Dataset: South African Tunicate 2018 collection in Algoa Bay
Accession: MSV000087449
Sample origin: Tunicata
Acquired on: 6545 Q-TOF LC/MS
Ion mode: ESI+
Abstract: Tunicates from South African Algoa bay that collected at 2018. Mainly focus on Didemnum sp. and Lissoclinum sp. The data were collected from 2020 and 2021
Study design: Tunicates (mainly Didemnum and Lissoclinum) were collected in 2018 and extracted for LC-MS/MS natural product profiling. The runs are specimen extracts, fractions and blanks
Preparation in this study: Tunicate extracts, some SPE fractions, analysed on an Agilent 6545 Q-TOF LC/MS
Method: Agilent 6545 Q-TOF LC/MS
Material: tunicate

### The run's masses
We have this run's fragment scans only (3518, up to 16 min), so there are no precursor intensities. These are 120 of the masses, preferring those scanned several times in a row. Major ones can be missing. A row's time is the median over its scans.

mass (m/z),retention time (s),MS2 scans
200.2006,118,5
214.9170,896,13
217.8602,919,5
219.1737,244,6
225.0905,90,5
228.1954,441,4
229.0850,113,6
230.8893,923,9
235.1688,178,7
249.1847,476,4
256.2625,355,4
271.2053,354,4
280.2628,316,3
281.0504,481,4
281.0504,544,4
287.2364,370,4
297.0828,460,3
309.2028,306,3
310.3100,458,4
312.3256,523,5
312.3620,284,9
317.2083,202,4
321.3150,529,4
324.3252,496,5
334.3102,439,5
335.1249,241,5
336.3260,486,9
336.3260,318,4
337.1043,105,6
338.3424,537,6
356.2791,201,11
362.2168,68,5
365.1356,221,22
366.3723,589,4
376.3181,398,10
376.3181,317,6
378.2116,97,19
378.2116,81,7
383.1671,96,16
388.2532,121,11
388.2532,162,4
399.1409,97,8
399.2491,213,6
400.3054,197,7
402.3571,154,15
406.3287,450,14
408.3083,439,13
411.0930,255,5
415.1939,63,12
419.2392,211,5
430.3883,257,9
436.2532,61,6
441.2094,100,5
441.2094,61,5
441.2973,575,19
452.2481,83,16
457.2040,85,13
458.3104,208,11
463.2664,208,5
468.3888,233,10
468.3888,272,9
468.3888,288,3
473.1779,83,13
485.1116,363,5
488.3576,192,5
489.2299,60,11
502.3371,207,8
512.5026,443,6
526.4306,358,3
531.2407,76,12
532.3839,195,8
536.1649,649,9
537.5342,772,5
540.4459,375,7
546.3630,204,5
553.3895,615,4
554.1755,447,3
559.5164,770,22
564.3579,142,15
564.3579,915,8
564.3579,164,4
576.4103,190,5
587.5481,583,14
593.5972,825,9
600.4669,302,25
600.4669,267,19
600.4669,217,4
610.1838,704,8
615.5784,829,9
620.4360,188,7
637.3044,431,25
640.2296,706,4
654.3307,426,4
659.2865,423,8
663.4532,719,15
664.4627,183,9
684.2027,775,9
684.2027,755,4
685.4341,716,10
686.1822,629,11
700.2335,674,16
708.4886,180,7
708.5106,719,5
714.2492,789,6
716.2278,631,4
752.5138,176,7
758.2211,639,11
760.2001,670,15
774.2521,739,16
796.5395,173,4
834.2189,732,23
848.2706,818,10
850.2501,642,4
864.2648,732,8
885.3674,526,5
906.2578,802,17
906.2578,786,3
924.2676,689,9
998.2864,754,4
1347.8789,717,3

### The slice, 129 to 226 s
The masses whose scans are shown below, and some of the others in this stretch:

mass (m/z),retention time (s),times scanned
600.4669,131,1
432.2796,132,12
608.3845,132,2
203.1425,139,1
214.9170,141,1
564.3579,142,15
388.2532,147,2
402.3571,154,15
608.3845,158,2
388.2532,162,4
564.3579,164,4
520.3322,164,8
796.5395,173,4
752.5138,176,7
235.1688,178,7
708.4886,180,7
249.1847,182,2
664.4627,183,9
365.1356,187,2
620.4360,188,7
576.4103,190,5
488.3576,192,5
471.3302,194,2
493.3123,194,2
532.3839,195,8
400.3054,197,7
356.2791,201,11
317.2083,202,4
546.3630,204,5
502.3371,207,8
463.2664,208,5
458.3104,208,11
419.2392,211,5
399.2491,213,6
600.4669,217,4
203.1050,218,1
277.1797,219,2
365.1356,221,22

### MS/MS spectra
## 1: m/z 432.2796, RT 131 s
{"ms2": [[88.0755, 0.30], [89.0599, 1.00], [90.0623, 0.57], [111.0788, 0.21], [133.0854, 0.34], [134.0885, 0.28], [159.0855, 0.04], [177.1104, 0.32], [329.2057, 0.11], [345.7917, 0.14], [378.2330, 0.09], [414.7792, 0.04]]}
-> Composition C18H42NO10+; not identified further. Confidence 0.98.
Peak formulas, by exact mass:
  89.0599 C4H9O2+
  133.0854 C6H13O3+

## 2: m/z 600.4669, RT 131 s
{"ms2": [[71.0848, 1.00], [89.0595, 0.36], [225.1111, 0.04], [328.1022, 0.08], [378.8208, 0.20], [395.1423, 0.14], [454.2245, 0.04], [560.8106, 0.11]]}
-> [M+NH4]+ of C30H62O10; a weak lead is Polidocanol, CCCCCCCCCCCCOCCOCCOCCOCCOCCOCCOCCOCCOCCO or something close to it. Confidence 0.56.
Peak formulas, by exact mass:
  71.0848 C5H11+
  89.0595 C4H9O2+

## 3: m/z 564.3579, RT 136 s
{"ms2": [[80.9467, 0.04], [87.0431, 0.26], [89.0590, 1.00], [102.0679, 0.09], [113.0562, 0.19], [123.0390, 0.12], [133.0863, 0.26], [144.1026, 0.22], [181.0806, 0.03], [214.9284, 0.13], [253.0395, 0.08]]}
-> Composition C24H54NO13+; not identified further. Confidence 0.99.
Peak formulas, by exact mass:
  87.0431 C4H7O2+
  89.0590 C4H9O2+
  133.0863 C6H13O3+

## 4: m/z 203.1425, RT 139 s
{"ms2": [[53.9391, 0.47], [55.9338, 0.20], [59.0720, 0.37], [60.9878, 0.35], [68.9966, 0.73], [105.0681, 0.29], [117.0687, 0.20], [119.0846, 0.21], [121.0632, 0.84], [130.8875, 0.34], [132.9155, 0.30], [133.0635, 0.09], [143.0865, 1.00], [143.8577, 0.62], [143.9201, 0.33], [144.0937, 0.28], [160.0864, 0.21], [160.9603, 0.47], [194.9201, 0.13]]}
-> By mass alone: 160.0864 C9H10N3+, 119.0846 C9H11+.

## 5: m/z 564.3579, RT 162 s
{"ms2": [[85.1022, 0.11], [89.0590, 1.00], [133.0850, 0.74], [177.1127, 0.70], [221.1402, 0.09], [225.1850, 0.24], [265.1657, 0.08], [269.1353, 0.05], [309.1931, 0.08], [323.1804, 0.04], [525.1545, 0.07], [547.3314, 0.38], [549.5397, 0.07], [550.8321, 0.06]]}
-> Tentative: dodecaethylene glycol (C24H50O13, [M+NH4]+), OCCOCCOCCOCCOCCOCCOCCOCCOCCOCCOCCOCCO, or a close isomer.
Peak formulas, by exact mass:
  89.0590 C4H9O2+
  133.0850 C6H13O3+
  177.1127 C8H17O4+
  265.1657 C12H25O6+
  547.3314 C24H51O13+

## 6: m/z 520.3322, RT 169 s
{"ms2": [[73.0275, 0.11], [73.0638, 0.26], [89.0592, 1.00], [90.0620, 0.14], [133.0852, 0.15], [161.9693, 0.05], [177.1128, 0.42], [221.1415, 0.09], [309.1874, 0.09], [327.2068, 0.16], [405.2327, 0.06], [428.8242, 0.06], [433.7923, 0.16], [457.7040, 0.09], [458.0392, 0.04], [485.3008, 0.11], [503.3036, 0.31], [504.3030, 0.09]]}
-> C22H46O12, seen as [M+NH4]+; assigned to undecaethylene glycol, OCCOCCOCCOCCOCCOCCOCCOCCOCCOCCOCCO. Confidence 0.91.
Peak formulas, by exact mass:
  73.0275 C3H5O2+
  73.0638 C4H9O+
  89.0592 C4H9O2+ from *CCOCCO
  133.0852 C6H13O3+ from *CCOCCOCCO
  177.1128 C8H17O4+ from *CCOCCOCCOCCO
  503.3036 C22H47O12+
  504.3030 C21H46NO12+
Chance of each structure for C22H46O12 [M+NH4]+:
  undecaethylene glycol, OCCOCCOCCOCCOCCOCCOCCOCCOCCOCCOCCO (0.91)
  other (0.09)

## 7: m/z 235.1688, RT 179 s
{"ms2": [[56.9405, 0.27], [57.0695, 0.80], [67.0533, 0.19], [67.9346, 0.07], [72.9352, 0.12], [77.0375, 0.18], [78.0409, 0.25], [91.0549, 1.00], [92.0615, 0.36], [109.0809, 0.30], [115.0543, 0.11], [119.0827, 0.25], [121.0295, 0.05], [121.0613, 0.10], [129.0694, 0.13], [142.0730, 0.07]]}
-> Composition C15H23O2+; not identified further. Confidence 0.98.
Peak formulas, by exact mass:
  57.0695 C4H9+
  67.0533 C5H7+
  91.0549 C7H7+
  92.0615 C7H8+•
  115.0543 C9H7+
  129.0694 C10H9+
Chance of each structure for C15H22O2 [M+H]+:
  3,5-Di-tert-butylsalicylaldehyde, CC(C)(C)c1cc(C=O)c(O)c(C(C)(C)C)c1 (0.11)
  3,5-Ditert-butyl-4-hydroxybenzaldehyde, CC(C)(C)c1cc(C=O)cc(C(C)(C)C)c1O (0.10)
  other (0.79)

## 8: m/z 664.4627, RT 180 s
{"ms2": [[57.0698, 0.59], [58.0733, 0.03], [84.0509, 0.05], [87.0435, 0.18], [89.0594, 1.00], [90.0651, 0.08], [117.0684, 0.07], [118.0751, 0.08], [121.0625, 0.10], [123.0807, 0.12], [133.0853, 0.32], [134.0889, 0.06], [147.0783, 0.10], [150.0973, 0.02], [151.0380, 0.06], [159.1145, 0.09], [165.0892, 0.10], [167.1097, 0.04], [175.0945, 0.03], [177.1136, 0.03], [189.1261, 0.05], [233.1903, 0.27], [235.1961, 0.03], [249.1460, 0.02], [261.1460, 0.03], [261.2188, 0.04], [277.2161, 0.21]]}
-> Likely formula C34H62O11 ([M+NH4]+, ion C34H66NO11+). Confidence 0.94.
Peak formulas, by exact mass:
  57.0698 C4H9+
  87.0435 C4H7O2+
  89.0594 C4H9O2+
  123.0807 C8H11O+
  133.0853 C6H13O3+
  151.0380 C8H7O3+
  233.1903 C16H25O+
  277.2161 C18H29O2+
Chance of each structure for C34H62O11 [M+NH4]+:
  Oxtoxynol-10, CC(C)(C)CC(C)(C)c1ccc(OCCOCCOCCOCCOCCOCCOCCOCCOCCOCCO)cc1 (0.48)
  CCCCCCCCc1ccc(OCCOCCOCCOCCOCCOCCOCCOCCOCCOCCO)cc1 (0.10)
  other (0.42)

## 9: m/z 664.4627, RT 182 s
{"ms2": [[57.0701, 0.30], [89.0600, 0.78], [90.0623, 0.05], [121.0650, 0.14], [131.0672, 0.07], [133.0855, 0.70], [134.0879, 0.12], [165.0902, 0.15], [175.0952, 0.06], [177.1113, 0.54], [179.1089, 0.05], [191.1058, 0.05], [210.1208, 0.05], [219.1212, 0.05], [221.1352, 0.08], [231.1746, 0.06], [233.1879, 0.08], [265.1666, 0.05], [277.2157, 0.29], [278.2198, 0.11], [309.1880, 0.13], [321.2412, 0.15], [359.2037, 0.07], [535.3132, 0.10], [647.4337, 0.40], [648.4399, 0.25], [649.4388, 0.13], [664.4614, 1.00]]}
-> Likely formula C34H62O11 ([M+NH4]+, ion C34H66NO11+). Confidence 0.94.
Peak formulas, by exact mass:
  57.0701 C4H9+
  89.0600 C4H9O2+
  121.0650 C8H9O+
  133.0855 C6H13O3+
  165.0902 C10H13O2+
  177.1113 C8H17O4+
  191.1058 C12H15O2+
  231.1746 C16H23O+
  277.2157 C18H29O2+
  321.2412 C20H33O3+
  535.3132 C26H47O11+
  647.4337 C34H63O11+
  664.4614 C34H66NO11+ (precursor)
Chance of each structure for C34H62O11 [M+NH4]+:
  Oxtoxynol-10, CC(C)(C)CC(C)(C)c1ccc(OCCOCCOCCOCCOCCOCCOCCOCCOCCOCCO)cc1 (0.48)
  CCCCCCCCc1ccc(OCCOCCOCCOCCOCCOCCOCCOCCOCCOCCO)cc1 (0.10)
  other (0.42)

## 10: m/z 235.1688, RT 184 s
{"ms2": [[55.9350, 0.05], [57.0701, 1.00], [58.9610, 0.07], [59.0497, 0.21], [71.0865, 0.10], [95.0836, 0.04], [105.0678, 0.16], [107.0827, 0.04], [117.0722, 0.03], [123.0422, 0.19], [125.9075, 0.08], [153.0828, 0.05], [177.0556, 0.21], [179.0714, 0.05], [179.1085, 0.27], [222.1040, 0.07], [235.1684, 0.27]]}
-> Composition C15H23O2+; not identified further. Confidence 0.97.
Peak formulas, by exact mass:
  57.0701 C4H9+
  59.0497 C3H7O+
  235.1684 C15H23O2+ (precursor)

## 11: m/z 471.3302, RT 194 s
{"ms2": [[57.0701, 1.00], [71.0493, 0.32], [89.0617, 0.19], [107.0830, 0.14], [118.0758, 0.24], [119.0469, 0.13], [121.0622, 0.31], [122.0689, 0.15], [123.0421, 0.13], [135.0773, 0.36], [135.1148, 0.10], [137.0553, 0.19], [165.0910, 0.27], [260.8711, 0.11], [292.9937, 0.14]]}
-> Likely CC(C)(C)CC(C)(C)c1ccc(OCCOCCOCCOCCOCCOCCO)cc1 (C26H46O7, [M+H]+). Some main peaks are unassigned, so the spectrum may be mixed.

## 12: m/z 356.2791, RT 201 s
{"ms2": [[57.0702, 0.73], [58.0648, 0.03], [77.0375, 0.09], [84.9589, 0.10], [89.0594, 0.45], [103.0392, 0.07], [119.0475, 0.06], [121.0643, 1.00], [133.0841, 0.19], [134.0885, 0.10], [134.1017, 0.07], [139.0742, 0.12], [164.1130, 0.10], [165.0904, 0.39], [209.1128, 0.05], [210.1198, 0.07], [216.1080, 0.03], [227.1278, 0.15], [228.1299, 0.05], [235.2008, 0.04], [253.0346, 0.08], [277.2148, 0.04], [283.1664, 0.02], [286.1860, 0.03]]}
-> Tentatively CC(C)(C)CC(C)(C)c1ccc(OCCOCCOCCO)cc1 (C20H34O4, [M+NH4]+). Confidence 0.68.
Peak formulas, by exact mass:
  57.0702 C4H9+
  103.0392 C4H7O3+
  121.0643 C8H9O+
  165.0904 C10H13O2+
  227.1278 C12H19O4+
  277.2148 C18H29O2+
Chance of each structure for C20H34O4 [M+NH4]+:
  CC(C)(C)CC(C)(C)c1ccc(OCCOCCOCCO)cc1 (0.68)
  other (0.32)

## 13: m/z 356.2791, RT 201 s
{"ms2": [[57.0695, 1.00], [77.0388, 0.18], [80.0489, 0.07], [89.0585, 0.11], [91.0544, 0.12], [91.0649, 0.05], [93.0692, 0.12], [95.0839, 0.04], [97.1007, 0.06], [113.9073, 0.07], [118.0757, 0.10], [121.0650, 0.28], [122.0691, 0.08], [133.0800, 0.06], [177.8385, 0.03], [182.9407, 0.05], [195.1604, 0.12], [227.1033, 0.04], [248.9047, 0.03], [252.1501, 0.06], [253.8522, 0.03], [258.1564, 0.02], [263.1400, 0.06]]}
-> Best ion formula, uncertain: C20H38NO4+. A better scan would help confirm this. Confidence 0.76.
Peak formulas, by exact mass:
  57.0695 C4H9+
  77.0388 C6H5+
  80.0489 C5H6N+
  91.0544 C7H7+
  93.0692 C7H9+
  97.1007 C7H13+
  121.0650 C8H9O+

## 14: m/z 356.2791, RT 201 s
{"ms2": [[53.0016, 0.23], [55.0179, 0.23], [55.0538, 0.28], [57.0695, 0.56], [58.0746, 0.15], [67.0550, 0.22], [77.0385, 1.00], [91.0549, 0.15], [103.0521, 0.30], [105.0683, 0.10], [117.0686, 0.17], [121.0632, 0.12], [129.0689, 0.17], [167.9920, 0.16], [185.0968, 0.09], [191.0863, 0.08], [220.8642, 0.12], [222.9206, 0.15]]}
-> Best ion formula, uncertain: C20H38NO4+. Confidence 0.78.
Peak formulas, by exact mass:
  53.0016 C3HO+
  55.0179 C3H3O+
  55.0538 C4H7+
  57.0695 C4H9+
  67.0550 C5H7+
  77.0385 C6H5+
  91.0549 C7H7+
  129.0689 C10H9+
  185.0968 C13H13O+

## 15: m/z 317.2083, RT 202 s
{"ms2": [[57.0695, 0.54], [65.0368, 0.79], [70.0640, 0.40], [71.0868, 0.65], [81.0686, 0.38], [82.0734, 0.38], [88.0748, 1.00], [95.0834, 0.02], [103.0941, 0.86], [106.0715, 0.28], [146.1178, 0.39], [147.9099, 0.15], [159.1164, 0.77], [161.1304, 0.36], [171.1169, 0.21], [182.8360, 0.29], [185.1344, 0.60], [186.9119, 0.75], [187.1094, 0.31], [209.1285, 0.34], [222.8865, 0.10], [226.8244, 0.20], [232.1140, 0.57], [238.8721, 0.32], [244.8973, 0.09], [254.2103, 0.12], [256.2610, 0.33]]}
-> By mass alone: 146.1178 C7H16NO2+, 88.0748 C4H10NO+, 57.0695 C4H9+.

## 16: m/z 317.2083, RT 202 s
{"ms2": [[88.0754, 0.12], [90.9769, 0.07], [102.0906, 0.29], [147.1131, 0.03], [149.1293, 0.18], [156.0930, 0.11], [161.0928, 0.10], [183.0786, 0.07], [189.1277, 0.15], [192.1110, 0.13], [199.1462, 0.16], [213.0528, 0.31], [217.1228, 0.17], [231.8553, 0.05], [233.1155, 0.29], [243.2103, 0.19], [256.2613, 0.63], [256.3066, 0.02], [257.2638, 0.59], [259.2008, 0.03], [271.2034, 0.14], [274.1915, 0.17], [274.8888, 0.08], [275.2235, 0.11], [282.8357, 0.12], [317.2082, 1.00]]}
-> Best ion formula, uncertain: C18H30NaO3+. This ion alone may not settle the call.

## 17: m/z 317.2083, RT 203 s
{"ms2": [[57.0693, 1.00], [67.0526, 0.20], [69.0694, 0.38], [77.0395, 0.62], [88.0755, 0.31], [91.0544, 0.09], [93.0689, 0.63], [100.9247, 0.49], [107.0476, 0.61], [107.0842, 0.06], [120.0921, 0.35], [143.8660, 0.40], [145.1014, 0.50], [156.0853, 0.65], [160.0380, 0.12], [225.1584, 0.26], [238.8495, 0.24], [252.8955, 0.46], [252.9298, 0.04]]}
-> Best ion formula, uncertain: C18H30NaO3+. This ion alone may not settle the call. Confidence 0.81.
Peak formulas, by exact mass:
  57.0693 C4H9+
  69.0694 C5H9+
  77.0395 C6H5+
  91.0544 C7H7+
  93.0689 C7H9+
  107.0476 C5H8NaO+
  145.1014 C11H13+

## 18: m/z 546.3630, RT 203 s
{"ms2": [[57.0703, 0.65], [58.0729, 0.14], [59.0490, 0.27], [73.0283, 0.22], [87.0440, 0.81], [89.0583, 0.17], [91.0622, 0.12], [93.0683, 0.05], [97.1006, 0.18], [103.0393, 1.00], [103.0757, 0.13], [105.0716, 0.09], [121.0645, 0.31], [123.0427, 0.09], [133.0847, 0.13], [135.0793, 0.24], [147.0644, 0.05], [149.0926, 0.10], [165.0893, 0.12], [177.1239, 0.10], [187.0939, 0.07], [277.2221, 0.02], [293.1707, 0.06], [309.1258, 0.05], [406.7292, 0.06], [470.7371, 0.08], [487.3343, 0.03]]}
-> Likely formula C28H48O9 ([M+NH4]+, ion C28H52NO9+). Confidence 0.85.
Peak formulas, by exact mass:
  57.0703 C4H9+
  59.0490 C3H7O+
  73.0283 C3H5O2+
  87.0440 C4H7O2+
  97.1006 C7H13+
  103.0393 C4H7O3+
  103.0757 C5H11O2+
  121.0645 C8H9O+
  147.0644 C6H11O4+
Chance of each structure for C28H48O9 [M+NH4]+:
  CC(C)(C)CC(C)(C)c1ccc(OCCOCCOCCOCCOCCOCCOCC(=O)O)cc1 (in silico) (0.17)
  other (0.83)

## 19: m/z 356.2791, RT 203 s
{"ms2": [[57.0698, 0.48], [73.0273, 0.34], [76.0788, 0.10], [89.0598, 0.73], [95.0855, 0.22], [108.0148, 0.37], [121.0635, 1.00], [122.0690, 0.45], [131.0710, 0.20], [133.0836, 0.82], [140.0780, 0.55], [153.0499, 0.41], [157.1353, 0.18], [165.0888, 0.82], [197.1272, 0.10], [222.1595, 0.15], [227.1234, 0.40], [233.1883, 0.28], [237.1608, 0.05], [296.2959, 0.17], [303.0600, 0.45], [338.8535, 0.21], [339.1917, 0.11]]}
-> Composition C20H38NO4+; not identified further. Some main peaks are unassigned, so the spectrum may be mixed.

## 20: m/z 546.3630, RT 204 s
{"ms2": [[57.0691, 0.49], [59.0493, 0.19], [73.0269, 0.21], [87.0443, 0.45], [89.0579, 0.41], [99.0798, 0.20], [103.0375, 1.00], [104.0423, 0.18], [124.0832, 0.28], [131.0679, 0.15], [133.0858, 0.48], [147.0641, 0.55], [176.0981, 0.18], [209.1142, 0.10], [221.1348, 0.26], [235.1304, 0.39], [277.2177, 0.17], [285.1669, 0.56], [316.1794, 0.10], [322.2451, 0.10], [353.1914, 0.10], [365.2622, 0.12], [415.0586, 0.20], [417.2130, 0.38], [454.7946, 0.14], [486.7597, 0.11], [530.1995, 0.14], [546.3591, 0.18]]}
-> Composition C28H52NO9+; not identified further. A better scan would help confirm this.

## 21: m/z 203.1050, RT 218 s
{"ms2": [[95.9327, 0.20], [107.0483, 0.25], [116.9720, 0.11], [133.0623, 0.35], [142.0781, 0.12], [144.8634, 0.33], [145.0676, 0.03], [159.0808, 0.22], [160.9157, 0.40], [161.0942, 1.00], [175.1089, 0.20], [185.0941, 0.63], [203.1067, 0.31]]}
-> Precursor loses H2O to 185.0941, CO to 175.1089, C2H2O to 161.0942.

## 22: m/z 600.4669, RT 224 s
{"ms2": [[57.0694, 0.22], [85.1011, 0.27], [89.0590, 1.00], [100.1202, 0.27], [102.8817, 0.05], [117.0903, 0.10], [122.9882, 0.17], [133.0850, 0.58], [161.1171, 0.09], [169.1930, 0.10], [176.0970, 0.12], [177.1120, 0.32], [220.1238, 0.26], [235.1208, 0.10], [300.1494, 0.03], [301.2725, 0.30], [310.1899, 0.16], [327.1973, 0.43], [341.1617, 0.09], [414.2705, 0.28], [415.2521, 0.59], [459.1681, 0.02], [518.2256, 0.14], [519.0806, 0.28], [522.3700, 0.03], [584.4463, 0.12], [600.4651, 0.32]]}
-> Composition C30H66NO10+; not identified further. Confidence 1.00.
Peak formulas, by exact mass:
  57.0694 C4H9+
  85.1011 C6H13+
  89.0590 C4H9O2+
  117.0903 C6H13O2+
  133.0850 C6H13O3+
  161.1171 C8H17O3+
  177.1120 C8H17O4+
  220.1238 C17H16+•
  235.1208 C13H17NO3+•
  301.2725 C18H37O3+
  414.2705 C18H40NO9+
  415.2521 C18H39O10+
  600.4651 C30H66NO10+ (precursor)

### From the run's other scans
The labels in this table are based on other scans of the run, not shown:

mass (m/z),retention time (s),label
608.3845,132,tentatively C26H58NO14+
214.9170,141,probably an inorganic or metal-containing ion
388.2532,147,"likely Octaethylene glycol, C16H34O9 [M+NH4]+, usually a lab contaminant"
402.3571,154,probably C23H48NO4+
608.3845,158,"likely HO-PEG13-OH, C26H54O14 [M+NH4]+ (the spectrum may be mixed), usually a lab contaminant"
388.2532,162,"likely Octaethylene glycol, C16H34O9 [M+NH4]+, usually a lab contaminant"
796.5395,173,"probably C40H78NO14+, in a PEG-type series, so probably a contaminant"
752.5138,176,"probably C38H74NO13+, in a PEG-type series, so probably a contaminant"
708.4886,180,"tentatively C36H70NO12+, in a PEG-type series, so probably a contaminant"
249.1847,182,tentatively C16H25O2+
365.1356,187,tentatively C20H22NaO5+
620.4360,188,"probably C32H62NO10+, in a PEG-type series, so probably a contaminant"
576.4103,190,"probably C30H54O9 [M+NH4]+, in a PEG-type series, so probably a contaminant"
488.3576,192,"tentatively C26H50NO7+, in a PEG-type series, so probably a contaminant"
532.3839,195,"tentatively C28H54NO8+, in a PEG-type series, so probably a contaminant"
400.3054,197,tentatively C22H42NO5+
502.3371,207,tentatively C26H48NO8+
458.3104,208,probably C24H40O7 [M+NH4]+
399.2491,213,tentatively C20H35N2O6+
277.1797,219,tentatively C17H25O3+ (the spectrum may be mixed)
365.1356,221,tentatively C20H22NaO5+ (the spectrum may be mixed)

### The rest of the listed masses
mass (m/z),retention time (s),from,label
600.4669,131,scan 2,"tentatively Polidocanol or an isomer, C30H62O10 [M+NH4]+, usually a lab contaminant"
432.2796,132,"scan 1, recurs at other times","C18H42NO10+ (perhaps background, or a peak's tail)"
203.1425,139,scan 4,not assigned
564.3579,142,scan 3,C24H54NO13+
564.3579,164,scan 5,"tentatively dodecaethylene glycol or an isomer, C24H50O13 [M+NH4]+, usually a lab contaminant"
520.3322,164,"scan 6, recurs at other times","undecaethylene glycol, C22H46O12 [M+NH4]+, usually a lab contaminant (perhaps background, or a peak's tail)"
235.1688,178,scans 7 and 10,C15H23O2+
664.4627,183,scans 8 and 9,"probably C34H62O11 [M+NH4]+, in a PEG-type series, so probably a contaminant"
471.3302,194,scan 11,"likely CC(C)(C)CC(C)(C)c1ccc(OCCOCCOCCOCCOCCOCCO)cc1, C26H46O7 [M+H]+ (the spectrum may be mixed), usually a lab contaminant"
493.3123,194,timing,"probably [M+Na]+ of the molecule that gives 471.3302 (C26H46O7), usually a lab contaminant"
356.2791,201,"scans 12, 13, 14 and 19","tentatively CC(C)(C)CC(C)(C)c1ccc(OCCOCCOCCO)cc1, C20H34O4 [M+NH4]+, usually a lab contaminant"
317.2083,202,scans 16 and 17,tentatively C18H30NaO3+
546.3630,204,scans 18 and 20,probably C28H48O9 [M+NH4]+
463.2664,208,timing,probably [M+Na]+ of the molecule that gives 458.3104 (C24H40O7)
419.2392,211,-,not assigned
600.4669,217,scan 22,C30H66NO10+
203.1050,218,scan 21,not assigned

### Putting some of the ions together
- At 194 s, 2 masses probably come from one molecule, likely CC(C)(C)CC(C)(C)c1ccc(OCCOCCOCCOCCOCCOCCO)cc1 (C26H46O7), usually a lab contaminant: 471.3302 [M+H]+ and 493.3123 [M+Na]+.
- At 208 s, 2 masses probably come from one molecule, C24H40O7: 458.3104 [M+NH4]+ and 463.2664 [M+Na]+.